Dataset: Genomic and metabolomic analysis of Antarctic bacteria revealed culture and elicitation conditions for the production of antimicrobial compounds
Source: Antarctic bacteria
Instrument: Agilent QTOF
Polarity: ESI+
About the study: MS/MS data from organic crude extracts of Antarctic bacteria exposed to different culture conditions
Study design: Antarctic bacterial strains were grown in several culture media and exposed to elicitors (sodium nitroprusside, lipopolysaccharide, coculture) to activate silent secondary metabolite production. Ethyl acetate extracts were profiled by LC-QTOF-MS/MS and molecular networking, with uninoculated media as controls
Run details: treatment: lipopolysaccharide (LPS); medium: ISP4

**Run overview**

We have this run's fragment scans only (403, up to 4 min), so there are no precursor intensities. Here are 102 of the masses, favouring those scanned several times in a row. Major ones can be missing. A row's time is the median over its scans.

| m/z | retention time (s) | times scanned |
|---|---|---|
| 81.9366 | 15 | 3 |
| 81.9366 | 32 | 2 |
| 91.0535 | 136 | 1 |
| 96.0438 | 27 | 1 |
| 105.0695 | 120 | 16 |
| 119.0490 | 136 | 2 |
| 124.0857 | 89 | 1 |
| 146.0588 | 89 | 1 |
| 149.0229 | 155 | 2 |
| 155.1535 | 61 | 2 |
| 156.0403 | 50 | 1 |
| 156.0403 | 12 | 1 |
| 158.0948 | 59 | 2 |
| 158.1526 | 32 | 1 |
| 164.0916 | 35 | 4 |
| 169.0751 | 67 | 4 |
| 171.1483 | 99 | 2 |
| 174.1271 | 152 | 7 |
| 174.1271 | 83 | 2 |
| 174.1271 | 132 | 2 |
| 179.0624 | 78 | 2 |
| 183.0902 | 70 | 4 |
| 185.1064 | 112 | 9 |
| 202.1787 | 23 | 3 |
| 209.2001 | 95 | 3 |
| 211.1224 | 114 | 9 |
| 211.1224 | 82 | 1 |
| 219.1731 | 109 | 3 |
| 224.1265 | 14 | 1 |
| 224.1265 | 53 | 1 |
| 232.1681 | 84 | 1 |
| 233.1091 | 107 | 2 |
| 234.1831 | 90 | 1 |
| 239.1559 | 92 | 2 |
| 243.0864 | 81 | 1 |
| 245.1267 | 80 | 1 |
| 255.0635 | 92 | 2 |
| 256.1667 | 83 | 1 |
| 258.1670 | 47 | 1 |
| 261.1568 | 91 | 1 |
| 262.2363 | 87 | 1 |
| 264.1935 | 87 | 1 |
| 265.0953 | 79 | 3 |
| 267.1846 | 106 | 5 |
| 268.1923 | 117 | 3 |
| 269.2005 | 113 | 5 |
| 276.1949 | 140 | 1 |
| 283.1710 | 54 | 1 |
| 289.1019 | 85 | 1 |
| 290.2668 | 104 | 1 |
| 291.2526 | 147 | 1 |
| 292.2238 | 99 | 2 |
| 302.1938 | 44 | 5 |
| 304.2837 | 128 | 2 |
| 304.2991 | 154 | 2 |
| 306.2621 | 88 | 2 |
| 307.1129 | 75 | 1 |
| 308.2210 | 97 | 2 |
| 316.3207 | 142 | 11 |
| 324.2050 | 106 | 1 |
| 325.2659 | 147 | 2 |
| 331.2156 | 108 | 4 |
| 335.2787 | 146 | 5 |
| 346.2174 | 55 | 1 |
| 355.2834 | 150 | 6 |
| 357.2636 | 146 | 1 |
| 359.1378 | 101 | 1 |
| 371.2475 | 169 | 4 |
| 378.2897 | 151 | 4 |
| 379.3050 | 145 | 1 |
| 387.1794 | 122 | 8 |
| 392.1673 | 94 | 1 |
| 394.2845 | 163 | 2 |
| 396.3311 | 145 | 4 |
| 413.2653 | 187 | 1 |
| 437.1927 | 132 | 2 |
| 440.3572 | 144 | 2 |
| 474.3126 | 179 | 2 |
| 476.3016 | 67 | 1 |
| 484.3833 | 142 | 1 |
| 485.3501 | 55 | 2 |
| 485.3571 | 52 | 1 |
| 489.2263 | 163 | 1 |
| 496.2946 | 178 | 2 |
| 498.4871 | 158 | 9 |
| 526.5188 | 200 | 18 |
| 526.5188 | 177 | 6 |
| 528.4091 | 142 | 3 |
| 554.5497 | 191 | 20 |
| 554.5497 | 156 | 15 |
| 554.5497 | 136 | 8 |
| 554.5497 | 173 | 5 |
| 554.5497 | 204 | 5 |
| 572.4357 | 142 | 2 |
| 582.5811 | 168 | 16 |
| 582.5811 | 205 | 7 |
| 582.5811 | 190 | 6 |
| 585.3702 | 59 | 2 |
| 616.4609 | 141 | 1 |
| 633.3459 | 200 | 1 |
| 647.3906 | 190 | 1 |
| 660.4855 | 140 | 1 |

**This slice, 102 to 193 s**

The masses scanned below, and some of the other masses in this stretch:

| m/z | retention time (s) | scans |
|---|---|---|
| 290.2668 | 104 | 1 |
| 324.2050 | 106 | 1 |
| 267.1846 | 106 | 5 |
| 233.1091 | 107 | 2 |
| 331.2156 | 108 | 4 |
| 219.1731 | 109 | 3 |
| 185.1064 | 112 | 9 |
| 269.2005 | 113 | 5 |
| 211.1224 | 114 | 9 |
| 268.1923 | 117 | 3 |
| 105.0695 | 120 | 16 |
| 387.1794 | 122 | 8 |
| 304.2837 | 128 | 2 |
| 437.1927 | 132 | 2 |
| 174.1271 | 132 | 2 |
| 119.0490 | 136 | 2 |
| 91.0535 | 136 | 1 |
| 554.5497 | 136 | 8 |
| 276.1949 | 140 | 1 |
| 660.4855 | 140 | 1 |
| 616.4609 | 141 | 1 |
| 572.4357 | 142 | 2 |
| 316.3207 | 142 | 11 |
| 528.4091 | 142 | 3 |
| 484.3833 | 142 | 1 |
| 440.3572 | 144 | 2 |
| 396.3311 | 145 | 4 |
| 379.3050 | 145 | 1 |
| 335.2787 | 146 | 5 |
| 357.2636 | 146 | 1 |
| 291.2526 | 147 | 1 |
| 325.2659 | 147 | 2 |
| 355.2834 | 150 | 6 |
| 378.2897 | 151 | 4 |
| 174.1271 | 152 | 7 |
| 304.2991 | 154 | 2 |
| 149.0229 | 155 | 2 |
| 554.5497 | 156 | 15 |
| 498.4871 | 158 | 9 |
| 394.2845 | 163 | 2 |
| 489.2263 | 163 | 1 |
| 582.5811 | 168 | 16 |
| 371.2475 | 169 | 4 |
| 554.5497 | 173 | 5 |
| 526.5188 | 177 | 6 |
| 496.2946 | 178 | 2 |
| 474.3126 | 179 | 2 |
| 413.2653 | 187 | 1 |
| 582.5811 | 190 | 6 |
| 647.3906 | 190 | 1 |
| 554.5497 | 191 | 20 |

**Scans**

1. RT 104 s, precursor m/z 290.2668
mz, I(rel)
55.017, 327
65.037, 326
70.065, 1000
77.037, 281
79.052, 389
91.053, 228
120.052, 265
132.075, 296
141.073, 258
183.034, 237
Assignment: Best ion formula, uncertain: C16H36NO3+. This scan alone may not settle the call.
Peak formulas, by exact mass:
  m/z 55.017 C3H3O+
  m/z 65.037 C5H5+
  m/z 70.065 C4H8N+
  m/z 77.037 C6H5+
  m/z 91.053 C7H7+

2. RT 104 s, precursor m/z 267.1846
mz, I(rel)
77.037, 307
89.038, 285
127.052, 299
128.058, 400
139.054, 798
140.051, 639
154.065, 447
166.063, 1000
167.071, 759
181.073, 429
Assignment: Likely calcium adduct ion: CaC14H29NO+.

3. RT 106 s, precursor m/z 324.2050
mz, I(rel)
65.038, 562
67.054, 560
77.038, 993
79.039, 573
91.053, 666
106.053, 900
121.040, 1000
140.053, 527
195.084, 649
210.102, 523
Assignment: C20H26N3O+; most likely C20H25N3O as [M+H]+. No structure assigned. This scan alone may not settle the call.
Peak formulas, by exact mass:
  m/z 65.038 C5H5+
  m/z 67.054 C5H7+
  m/z 77.038 C6H5+
  m/z 91.053 C7H7+
  m/z 121.040 C6H5N2O+
  m/z 210.102 C13H12N3+

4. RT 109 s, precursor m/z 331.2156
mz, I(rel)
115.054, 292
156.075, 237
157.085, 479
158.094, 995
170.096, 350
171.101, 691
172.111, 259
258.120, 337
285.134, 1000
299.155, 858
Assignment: Best ion formula, uncertain: C23H27N2+. This scan alone may not settle the call. Some main peaks are unassigned, so the spectrum may be mixed.

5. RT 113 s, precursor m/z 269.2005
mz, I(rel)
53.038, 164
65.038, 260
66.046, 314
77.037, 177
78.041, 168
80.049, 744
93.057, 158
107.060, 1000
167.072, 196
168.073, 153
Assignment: [M+H]+ of C18H24N2, probably 6PPD, CC(C)CC(C)Nc1ccc(Nc2ccccc2)cc1.
Peak formulas, by exact mass:
  m/z 53.038 C4H5+
  m/z 65.038 C5H5+
  m/z 77.037 C6H5+ phenyl
  m/z 80.049 C5H6N+
  m/z 107.060 C6H7N2+
Chance of each structure for C18H24N2 [M+H]+:
  6PPD, CC(C)CC(C)Nc1ccc(Nc2ccccc2)cc1: 0.86
  4-N-hexan-2-yl-1-N-phenylbenzene-1,4-diamine, CCCCC(C)Nc1ccc(Nc2ccccc2)cc1: 0.04
  other: 0.10

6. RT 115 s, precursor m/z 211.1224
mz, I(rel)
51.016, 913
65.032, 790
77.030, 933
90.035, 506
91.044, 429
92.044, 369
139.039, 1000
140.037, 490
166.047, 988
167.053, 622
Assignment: The ion is C14H15N2+. This scan alone may not settle the call. Some main peaks are unassigned, so the spectrum may be mixed.

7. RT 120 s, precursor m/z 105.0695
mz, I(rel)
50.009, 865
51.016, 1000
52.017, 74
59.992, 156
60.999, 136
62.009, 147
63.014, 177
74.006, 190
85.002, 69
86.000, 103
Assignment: The ion is C8H9+. Some main peaks are unassigned, so the spectrum may be mixed.

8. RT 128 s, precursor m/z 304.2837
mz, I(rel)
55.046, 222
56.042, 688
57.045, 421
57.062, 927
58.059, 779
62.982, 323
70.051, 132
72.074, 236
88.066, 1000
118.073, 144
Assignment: Best ion formula, uncertain: C17H38NO3+. Another ion of the same compound would help confirm this. Some main peaks are unassigned, so the spectrum may be mixed.

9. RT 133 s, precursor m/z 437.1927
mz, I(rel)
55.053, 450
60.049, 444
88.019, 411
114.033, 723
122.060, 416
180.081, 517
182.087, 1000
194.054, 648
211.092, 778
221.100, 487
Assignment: Best ion formula, uncertain: C24H30NaO6+. This scan alone may not settle the call. Some main peaks are unassigned, so the spectrum may be mixed.

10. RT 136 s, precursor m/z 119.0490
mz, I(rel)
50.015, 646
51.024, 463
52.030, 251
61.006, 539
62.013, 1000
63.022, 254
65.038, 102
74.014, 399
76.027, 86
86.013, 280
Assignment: C8H7O+; most likely C8H6O as [M+H]+. No structure assigned.
Peak formulas, by exact mass:
  m/z 51.024 C4H3+ loss of C4H4O
  m/z 63.022 C5H3+ loss of C3H4O
  m/z 65.038 C5H5+ loss of C3H2O

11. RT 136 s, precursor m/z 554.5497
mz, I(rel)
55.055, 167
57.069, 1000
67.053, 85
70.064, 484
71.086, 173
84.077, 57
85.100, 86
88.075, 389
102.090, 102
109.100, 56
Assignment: Best ion formula, uncertain: C35H72NO3+.
Peak formulas, by exact mass:
  m/z 55.055 C4H7+
  m/z 57.069 C4H9+
  m/z 67.053 C5H7+
  m/z 71.086 C5H11+
  m/z 85.100 C6H13+
  m/z 109.100 C8H13+

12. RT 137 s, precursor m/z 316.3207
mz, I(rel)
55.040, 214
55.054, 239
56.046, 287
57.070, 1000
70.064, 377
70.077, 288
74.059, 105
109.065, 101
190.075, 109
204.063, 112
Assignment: C19H42NO2+; most likely C19H41NO2 as [M+H]+. No structure assigned.
Peak formulas, by exact mass:
  m/z 55.054 C4H7+
  m/z 57.070 C4H9+
  m/z 70.064 C4H8N+
  m/z 74.059 C3H8NO+
Chance of each structure for C19H41NO2 [M+H]+:
  2-[2-hydroxyethyl(pentadecyl)amino]ethanol, CCCCCCCCCCCCCCCN(CCO)CCO: 0.33
  other: 0.67

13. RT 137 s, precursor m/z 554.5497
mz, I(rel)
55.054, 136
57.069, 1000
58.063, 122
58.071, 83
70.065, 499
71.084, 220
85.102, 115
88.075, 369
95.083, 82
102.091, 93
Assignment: Best ion formula, uncertain: C35H72NO3+.
Peak formulas, by exact mass:
  m/z 55.054 C4H7+
  m/z 57.069 C4H9+
  m/z 71.084 C5H11+
  m/z 85.102 C6H13+

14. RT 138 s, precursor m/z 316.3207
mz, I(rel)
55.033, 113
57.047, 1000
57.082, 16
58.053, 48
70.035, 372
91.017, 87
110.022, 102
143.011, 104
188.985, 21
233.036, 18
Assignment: The ion is C19H42NO2+. This scan alone may not settle the call. Some main peaks are unassigned, so the spectrum may be mixed.

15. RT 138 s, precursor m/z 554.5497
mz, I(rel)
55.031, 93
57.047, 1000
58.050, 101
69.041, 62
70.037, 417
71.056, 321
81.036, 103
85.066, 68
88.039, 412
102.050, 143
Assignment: Best ion formula, uncertain: C35H72NO3+. This scan alone may not settle the call. Some main peaks are unassigned, so the spectrum may be mixed.

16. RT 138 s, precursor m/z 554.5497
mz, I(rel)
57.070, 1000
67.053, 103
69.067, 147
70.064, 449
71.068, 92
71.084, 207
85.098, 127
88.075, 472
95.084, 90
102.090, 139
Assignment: Best ion formula, uncertain: C35H72NO3+.
Peak formulas, by exact mass:
  m/z 57.070 C4H9+
  m/z 67.053 C5H7+
  m/z 71.084 C5H11+
  m/z 95.084 C7H11+

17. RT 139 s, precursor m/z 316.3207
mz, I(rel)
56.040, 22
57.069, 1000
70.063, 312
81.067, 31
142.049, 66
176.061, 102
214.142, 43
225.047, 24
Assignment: Best ion formula, uncertain: C19H42NO2+.
Peak formulas, by exact mass:
  m/z 57.069 C4H9+

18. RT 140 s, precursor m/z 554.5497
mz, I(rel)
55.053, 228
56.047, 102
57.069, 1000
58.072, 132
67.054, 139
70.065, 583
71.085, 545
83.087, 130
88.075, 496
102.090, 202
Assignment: Best ion formula, uncertain: C35H72NO3+.
Peak formulas, by exact mass:
  m/z 55.053 C4H7+
  m/z 57.069 C4H9+
  m/z 67.054 C5H7+
  m/z 71.085 C5H11+

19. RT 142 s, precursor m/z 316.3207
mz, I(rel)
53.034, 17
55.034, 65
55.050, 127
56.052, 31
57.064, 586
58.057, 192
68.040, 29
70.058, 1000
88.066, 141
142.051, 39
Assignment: The ion is C19H42NO2+. This scan alone may not settle the call. Some main peaks are unassigned, so the spectrum may be mixed.

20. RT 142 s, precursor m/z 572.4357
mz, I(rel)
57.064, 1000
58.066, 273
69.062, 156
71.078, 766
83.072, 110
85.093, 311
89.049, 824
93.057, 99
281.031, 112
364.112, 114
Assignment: The ion is C28H62NO10+. This scan alone may not settle the call. Some main peaks are unassigned, so the spectrum may be mixed.

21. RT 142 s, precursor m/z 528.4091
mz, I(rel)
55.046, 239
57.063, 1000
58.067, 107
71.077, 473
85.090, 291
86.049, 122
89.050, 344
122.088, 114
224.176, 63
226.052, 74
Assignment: Best ion formula, uncertain: C26H58NO9+. This scan alone may not settle the call. Some main peaks are unassigned, so the spectrum may be mixed.

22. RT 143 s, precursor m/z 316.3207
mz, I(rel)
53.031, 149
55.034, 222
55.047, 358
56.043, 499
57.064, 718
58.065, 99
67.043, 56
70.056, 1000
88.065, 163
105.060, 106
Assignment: The ion is C19H42NO2+. This scan alone may not settle the call. Some main peaks are unassigned, so the spectrum may be mixed.

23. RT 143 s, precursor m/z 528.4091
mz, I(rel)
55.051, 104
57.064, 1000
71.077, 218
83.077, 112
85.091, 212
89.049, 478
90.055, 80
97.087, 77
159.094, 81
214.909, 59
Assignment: Best ion formula, uncertain: C26H58NO9+. This scan alone may not settle the call. Some main peaks are unassigned, so the spectrum may be mixed.

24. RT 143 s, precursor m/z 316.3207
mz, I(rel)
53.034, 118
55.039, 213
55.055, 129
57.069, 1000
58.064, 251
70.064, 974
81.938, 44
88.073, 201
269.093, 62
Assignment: [M+H]+ of C19H41NO2; a weak lead is 2-[2-hydroxyethyl(pentadecyl)amino]ethanol, CCCCCCCCCCCCCCCN(CCO)CCO or something close to it.
Peak formulas, by exact mass:
  m/z 55.055 C4H7+
  m/z 57.069 C4H9+
  m/z 58.064 C3H8N+
  m/z 70.064 C4H8N+

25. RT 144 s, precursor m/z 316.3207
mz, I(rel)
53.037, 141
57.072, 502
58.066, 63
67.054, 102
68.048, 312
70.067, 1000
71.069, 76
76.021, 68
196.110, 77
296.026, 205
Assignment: The ion is C19H42NO2+. This scan alone may not settle the call. Some main peaks are unassigned, so the spectrum may be mixed.

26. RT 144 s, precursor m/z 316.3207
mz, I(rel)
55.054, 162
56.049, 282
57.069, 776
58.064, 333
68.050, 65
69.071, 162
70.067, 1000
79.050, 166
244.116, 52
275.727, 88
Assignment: The ion is C19H42NO2+. Class: Organonitrogen compounds.
Peak formulas, by exact mass:
  m/z 55.054 C4H7+
  m/z 56.049 C3H6N+
  m/z 57.069 C4H9+
  m/z 58.064 C3H8N+
  m/z 68.050 C4H6N+

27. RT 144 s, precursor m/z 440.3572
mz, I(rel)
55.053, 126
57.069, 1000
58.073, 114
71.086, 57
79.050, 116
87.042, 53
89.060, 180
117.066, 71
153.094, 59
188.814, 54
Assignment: C22H50NO7+; most likely C22H46O7 as [M+NH4]+. No structure assigned.
Peak formulas, by exact mass:
  m/z 55.053 C4H7+
  m/z 57.069 C4H9+
  m/z 71.086 C5H11+
  m/z 89.060 C4H9O2+
Chance of each structure for C22H46O7 [M+NH4]+:
  CCCCCCCCCCOCCOCCOCCOCCOCCOCCO: 0.50
  other: 0.50

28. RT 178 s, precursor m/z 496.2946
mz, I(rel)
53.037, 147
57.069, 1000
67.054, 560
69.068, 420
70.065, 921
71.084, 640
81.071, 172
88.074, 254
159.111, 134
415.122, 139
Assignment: Best ion formula, uncertain: C28H44NNaO3P+. Another ion of the same compound would help confirm this.
Peak formulas, by exact mass:
  m/z 57.069 C4H9+
  m/z 67.054 C5H7+
  m/z 70.065 C4H8N+
  m/z 71.084 C5H11+
  m/z 81.071 C6H9+

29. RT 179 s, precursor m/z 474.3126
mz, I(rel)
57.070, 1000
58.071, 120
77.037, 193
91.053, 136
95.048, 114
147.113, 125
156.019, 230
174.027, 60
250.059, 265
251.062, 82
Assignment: Best ion formula, uncertain: C28H45NO3P+.
Peak formulas, by exact mass:
  m/z 57.070 C4H9+
  m/z 77.037 C6H5+
  m/z 91.053 C7H7+
Chance of each structure for C28H44NO3P [M+H]+:
  CC(C)(C)c1ccc(OP(N)(=O)Oc2ccc(C(C)(C)C)cc2C(C)(C)C)c(C(C)(C)C)c1 (in silico): 0.15
  other: 0.85

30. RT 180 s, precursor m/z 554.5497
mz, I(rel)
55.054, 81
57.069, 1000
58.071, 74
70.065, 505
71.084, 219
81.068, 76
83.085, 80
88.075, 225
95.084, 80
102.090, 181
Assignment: Best ion formula, uncertain: C35H72NO3+.
Peak formulas, by exact mass:
  m/z 55.054 C4H7+
  m/z 57.069 C4H9+
  m/z 71.084 C5H11+
  m/z 81.068 C6H9+
  m/z 83.085 C6H11+
  m/z 95.084 C7H11+

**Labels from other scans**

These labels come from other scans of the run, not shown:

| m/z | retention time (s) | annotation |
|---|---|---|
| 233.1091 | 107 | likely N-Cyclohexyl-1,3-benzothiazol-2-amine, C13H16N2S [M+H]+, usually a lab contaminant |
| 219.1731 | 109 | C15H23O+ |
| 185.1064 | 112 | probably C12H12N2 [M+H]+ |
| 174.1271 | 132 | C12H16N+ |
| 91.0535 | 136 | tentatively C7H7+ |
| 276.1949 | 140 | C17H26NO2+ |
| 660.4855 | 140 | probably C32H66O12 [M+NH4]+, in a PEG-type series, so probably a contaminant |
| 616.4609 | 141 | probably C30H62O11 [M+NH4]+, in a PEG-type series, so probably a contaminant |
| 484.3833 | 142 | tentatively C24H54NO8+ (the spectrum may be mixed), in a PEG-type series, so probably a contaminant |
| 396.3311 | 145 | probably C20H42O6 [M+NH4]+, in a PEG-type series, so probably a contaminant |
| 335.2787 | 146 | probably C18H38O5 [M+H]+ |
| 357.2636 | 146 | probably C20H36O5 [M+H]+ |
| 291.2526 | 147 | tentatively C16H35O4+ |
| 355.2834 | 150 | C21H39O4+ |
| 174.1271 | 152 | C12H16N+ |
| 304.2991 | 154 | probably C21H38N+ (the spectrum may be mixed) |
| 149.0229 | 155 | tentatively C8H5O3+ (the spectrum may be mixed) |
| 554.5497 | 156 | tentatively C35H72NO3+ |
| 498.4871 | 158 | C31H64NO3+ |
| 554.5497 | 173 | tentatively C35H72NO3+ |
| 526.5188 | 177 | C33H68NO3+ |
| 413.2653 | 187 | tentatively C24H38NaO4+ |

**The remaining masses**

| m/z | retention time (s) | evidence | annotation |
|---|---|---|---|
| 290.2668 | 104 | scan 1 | tentatively C16H36NO3+ |
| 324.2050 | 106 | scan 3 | probably C20H25N3O [M+H]+ |
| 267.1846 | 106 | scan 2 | probably a calcium adduct ion |
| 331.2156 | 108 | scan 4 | tentatively C23H27N2+ (the spectrum may be mixed) |
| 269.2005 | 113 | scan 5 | likely 6PPD, C18H24N2 [M+H]+, usually a lab contaminant |
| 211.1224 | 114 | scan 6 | probably C14H15N2+ (the spectrum may be mixed) |
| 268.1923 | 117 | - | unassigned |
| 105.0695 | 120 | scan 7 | probably C8H9+ (the spectrum may be mixed) |
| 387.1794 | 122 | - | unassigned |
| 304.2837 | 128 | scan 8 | tentatively C17H38NO3+ (the spectrum may be mixed) |
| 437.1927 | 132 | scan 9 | tentatively C24H30NaO6+ (the spectrum may be mixed) |
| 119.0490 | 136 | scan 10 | probably C8H6O [M+H]+ |
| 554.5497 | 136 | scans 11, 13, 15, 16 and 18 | tentatively C35H72NO3+ |
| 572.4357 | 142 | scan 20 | probably C28H62NO10+ (the spectrum may be mixed), in a PEG-type series, so probably a contaminant |
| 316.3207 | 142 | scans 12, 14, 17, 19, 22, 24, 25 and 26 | tentatively 2-[2-hydroxyethyl(pentadecyl)amino]ethanol or an isomer, C19H41NO2 [M+H]+, usually a lab contaminant |
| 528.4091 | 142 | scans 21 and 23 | tentatively C26H58NO9+ (the spectrum may be mixed), in a PEG-type series, so probably a contaminant |
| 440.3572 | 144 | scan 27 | probably C22H46O7 [M+NH4]+, in a PEG-type series, so probably a contaminant |
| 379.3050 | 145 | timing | probably [M+H]+ of the molecule that gives 396.3311 (C20H42O6), in a PEG-type series, so probably a contaminant |
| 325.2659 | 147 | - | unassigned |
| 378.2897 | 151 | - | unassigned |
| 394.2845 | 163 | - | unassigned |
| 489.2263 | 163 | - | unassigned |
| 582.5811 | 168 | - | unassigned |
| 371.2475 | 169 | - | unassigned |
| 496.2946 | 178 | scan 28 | tentatively C28H44NNaO3P+ |
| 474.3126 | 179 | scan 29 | tentatively C28H45NO3P+ |
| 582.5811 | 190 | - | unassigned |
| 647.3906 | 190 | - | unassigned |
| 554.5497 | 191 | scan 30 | tentatively C35H72NO3+ |

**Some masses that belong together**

- At 145 s, 2 masses probably come from one molecule, C20H42O6, in a PEG-type series, so probably a contaminant: 396.3311 [M+NH4]+ and 379.3050 [M+H]+.